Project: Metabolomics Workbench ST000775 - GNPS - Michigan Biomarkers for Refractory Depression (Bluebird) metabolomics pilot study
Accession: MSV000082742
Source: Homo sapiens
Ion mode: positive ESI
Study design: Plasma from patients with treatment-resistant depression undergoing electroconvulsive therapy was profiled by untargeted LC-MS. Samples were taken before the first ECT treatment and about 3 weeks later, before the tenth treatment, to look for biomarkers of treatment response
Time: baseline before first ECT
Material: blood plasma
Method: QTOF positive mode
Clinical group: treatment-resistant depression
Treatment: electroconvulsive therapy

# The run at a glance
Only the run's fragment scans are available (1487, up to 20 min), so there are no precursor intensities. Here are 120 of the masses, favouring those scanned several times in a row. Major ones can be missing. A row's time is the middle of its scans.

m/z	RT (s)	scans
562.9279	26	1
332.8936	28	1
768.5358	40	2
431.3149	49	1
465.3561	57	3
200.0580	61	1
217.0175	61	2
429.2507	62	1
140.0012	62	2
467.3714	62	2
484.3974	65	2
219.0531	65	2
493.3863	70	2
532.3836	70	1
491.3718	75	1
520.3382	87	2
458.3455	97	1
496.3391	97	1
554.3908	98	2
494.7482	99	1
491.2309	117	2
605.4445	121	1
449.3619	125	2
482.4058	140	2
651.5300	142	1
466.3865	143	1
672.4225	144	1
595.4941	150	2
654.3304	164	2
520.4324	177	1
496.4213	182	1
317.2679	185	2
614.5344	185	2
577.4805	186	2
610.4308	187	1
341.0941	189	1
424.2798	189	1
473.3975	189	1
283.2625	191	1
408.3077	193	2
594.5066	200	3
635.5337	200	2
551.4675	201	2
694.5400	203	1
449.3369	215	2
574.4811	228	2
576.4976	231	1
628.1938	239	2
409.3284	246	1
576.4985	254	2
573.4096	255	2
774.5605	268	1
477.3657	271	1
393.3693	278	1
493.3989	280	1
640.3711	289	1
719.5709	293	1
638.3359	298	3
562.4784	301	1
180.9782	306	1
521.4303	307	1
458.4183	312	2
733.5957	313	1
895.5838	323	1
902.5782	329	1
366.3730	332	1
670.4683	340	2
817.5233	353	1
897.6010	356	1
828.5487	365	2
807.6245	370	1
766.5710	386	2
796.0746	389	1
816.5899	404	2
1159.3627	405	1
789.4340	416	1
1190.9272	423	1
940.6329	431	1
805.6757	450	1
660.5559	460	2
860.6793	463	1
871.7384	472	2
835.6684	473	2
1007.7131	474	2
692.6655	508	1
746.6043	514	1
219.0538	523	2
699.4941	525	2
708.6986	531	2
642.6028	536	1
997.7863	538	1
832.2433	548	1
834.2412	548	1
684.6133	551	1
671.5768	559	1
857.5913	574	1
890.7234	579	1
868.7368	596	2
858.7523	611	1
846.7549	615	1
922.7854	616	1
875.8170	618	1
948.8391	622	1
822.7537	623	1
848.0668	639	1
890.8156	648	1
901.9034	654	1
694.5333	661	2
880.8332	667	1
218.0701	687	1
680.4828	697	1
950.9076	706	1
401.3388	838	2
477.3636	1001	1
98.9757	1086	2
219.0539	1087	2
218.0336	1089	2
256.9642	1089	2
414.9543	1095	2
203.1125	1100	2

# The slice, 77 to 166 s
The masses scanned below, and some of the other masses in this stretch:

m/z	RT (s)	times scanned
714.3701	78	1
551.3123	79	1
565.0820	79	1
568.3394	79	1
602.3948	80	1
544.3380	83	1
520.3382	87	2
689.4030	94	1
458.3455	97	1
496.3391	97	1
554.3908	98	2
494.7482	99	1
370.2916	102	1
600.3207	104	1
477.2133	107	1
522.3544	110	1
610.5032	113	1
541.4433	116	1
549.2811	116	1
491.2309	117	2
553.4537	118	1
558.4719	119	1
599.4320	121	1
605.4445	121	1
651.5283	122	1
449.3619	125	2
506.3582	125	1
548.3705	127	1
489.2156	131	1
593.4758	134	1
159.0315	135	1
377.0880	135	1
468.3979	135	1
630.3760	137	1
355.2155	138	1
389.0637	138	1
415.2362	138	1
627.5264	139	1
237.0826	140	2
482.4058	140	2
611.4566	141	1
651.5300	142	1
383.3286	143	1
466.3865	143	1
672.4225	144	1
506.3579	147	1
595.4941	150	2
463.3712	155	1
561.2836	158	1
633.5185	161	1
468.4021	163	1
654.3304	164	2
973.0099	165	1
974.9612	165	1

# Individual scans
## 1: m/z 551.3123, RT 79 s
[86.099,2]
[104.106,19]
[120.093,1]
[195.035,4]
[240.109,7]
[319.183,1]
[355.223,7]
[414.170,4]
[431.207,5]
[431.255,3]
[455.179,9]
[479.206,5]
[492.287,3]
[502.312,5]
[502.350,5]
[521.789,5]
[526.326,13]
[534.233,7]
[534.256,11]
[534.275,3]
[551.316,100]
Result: Ion formula C30H48O7P+; adduct and structure open. Another ion of the same compound would help confirm this.

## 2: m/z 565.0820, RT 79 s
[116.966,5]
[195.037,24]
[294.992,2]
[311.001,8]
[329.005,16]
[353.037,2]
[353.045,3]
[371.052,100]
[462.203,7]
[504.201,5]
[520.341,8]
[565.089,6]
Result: Ranked ion formulas (unconfirmed): C16H27N2O16P2+, score 0.28.

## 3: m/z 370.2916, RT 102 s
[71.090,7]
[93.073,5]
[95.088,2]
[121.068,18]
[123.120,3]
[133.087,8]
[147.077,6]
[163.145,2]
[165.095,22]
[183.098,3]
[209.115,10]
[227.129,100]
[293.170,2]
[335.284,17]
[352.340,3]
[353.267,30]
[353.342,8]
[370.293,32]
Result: Losses from the precursor: NH3 to 353.267. Small ions: 133.087 C6H13O3+.

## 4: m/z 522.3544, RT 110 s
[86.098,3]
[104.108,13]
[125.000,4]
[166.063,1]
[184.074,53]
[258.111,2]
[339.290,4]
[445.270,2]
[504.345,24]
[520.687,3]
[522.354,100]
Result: Fragments are those of a lysophosphatidylcholine. Mass fits LPC 18:1, C26H52NO7P, as [M+H]+.
Peak assignments: 522.354 C26H53NO7P+ (precursor) | 504.345 C26H51NO6P+ loss of H2O | 339.290 C21H39O3+ | 184.074 C5H15NO4P+ | 125.000 C2H6O4P+ | 104.108 C5H14NO+

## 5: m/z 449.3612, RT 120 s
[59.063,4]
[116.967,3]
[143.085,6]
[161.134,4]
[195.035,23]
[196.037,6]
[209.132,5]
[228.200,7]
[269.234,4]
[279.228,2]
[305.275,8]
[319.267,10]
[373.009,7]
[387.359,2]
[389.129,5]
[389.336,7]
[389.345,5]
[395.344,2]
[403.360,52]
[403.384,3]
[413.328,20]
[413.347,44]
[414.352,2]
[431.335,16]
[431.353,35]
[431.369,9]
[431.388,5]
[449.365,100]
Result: Tentative composition C28H49O4+.

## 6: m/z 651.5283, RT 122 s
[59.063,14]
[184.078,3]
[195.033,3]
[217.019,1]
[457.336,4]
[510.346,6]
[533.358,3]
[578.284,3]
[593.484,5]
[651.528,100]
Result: Tentative composition C38H71N2O6+. Another ion of the same compound would help confirm this.

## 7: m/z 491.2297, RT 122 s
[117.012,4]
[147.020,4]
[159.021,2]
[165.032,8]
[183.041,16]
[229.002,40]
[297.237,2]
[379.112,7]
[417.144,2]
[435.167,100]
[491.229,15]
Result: Tentative composition C23H41O7P2+.

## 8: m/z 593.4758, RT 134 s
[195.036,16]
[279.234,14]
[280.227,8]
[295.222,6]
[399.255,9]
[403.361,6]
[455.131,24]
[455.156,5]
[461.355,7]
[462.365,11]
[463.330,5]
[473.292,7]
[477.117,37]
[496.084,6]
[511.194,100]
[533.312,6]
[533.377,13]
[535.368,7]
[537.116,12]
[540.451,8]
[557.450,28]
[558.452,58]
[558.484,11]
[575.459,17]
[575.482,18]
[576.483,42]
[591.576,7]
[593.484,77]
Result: Tentative composition C36H65O6+. The call may need more than this one scan. Much of the strong signal is not assigned to this ion.

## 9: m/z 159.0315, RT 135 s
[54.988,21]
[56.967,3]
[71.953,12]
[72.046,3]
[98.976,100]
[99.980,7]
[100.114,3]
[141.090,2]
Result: Reads as inorganic or metal-containing ion.

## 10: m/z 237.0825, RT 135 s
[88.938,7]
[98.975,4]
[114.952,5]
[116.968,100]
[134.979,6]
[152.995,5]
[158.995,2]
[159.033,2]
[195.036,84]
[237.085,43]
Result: Reads as inorganic or metal-containing ion.

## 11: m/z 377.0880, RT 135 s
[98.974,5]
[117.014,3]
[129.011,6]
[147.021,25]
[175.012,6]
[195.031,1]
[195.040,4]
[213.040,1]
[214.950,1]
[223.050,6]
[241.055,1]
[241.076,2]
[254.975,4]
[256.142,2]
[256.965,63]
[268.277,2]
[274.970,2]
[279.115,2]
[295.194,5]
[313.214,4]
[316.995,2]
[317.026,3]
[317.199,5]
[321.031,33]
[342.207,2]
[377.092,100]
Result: Reads as iron adduct ion (FeC17H23NO5+).

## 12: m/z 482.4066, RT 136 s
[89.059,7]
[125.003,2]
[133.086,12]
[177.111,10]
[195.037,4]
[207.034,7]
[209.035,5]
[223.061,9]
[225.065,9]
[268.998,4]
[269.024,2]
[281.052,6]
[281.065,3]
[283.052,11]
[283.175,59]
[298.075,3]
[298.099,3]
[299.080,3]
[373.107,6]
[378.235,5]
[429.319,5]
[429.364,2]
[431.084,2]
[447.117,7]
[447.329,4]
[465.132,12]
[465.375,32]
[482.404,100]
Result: Tentative composition C25H56NO7+. This scan alone may not settle the call.

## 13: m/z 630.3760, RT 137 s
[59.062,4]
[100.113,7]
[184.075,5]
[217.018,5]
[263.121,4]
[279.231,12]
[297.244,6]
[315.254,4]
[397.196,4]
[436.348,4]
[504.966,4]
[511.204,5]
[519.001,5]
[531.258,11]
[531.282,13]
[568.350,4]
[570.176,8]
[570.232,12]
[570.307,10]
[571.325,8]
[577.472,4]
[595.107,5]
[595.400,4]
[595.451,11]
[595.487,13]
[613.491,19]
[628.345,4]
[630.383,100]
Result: Small ions: 100.113 C6H14N+, 59.062 C2H7N2+.

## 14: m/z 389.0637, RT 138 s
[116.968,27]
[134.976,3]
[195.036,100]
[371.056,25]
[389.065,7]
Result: Possibly a dimer of the ion at 195.036. Losses from the precursor: H2O to 371.056.

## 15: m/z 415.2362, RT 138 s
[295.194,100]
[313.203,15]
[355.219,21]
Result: Ranked ion formulas (unconfirmed): C27H31N2O2+, score 0.11.

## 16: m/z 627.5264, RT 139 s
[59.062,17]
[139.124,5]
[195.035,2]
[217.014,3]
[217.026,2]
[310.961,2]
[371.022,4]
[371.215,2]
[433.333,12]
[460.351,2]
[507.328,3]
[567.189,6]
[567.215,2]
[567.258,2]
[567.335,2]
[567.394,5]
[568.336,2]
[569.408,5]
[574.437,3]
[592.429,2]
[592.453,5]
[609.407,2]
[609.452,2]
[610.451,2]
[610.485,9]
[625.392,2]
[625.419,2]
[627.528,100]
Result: Tentative composition C36H71N2O6+. Another ion of the same compound would help confirm this.

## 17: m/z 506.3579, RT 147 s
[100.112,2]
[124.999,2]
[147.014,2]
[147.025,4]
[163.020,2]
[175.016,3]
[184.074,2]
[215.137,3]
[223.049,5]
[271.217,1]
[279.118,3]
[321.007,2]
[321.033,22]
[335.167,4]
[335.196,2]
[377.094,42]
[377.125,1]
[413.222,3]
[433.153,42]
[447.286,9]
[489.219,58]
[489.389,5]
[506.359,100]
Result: Tentative composition C26H53NO6P+. Much of the strong signal is not assigned to this ion.

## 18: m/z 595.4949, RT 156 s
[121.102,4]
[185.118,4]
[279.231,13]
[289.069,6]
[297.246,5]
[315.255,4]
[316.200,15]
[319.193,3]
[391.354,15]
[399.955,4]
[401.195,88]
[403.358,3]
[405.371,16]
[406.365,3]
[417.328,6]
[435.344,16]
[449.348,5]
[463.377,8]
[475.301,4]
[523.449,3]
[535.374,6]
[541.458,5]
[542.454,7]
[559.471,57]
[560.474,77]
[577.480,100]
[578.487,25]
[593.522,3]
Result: Ion formula C36H67O6+; adduct and structure open. This scan alone may not settle the call.

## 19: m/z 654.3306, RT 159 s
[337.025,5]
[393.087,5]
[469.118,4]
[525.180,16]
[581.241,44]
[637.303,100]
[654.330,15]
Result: [M+NH4]+ of C33H50O8P2; best candidate, uncertain: CC(C)(C)c1ccc(OP2(=O)OCC3(CO2)COP(=O)(Oc2ccc(C(C)(C)C)cc2C(C)(C)C)OC3)c(C(C)(C)C)c1.
Peak assignments: 654.330 C33H54NO8P2+ (precursor) | 637.303 C33H51O8P2+ loss of NH3 | 581.241 C29H43O8P2+ loss of C4H11N | 525.180 C25H35O8P2+ | 393.087 C15H23O8P2+
Candidates for C33H50O8P2 [M+NH4]+, with the chance of each: 0.63 CC(C)(C)c1ccc(OP2(=O)OCC3(CO2)COP(=O)(Oc2ccc(C(C)(C)C)cc2C(C)(C)C)OC3)c(C(C)(C)C)c1 | 0.37 something else

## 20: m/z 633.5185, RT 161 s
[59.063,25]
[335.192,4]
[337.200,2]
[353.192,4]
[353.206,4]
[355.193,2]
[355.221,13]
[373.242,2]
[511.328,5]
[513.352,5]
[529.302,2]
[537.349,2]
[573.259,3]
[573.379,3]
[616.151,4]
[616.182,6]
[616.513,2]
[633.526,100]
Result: Ion formula C38H69N2O5+; adduct and structure open. Another ion of the same compound would help confirm this.

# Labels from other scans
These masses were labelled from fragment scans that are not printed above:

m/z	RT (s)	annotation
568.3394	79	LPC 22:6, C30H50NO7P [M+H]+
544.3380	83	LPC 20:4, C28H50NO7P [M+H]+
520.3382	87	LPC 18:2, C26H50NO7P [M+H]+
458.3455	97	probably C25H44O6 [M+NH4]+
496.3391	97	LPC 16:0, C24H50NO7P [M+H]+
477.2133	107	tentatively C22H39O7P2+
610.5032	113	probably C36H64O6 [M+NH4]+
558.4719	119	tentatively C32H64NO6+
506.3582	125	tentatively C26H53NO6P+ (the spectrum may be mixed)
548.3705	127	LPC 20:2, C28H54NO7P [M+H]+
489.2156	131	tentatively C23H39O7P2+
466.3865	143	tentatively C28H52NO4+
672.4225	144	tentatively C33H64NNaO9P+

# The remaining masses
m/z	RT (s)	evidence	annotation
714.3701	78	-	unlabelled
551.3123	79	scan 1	probably C30H48O7P+
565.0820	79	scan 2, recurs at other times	unlabelled (perhaps background, or a peak's tail)
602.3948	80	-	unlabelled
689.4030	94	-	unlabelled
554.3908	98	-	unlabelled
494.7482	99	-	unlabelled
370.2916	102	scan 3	unlabelled
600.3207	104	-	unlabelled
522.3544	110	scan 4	LPC 18:1, C26H52NO7P [M+H]+
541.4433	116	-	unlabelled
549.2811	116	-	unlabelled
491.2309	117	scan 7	tentatively C23H41O7P2+
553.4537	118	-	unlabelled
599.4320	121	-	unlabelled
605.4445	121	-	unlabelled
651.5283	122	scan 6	tentatively C38H71N2O6+
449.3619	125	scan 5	tentatively C28H49O4+
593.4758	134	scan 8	tentatively C36H65O6+ (the spectrum may be mixed)
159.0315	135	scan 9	probably an inorganic or metal-containing ion
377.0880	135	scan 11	probably an iron adduct ion
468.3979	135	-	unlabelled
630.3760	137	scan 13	unlabelled
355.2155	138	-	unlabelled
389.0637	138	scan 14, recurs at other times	unlabelled (perhaps background, or a peak's tail)
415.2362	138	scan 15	unlabelled
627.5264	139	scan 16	tentatively C36H71N2O6+
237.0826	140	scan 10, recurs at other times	probably an inorganic or metal-containing ion (perhaps background, or a peak's tail)
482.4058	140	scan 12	tentatively C25H56NO7+
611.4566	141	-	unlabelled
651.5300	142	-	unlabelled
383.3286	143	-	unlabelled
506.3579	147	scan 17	tentatively C26H53NO6P+ (the spectrum may be mixed)
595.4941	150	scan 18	probably C36H67O6+
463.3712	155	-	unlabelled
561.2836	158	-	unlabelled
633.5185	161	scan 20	probably C38H69N2O5+
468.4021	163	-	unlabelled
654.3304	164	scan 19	tentatively CC(C)(C)c1ccc(OP2(=O)OCC3(CO2)COP(=O)(Oc2ccc(C(C)(C)C)cc2C(C)(C)C)OC3)c(C(C)(C)C)c1, C33H50O8P2 [M+NH4]+, usually a lab contaminant
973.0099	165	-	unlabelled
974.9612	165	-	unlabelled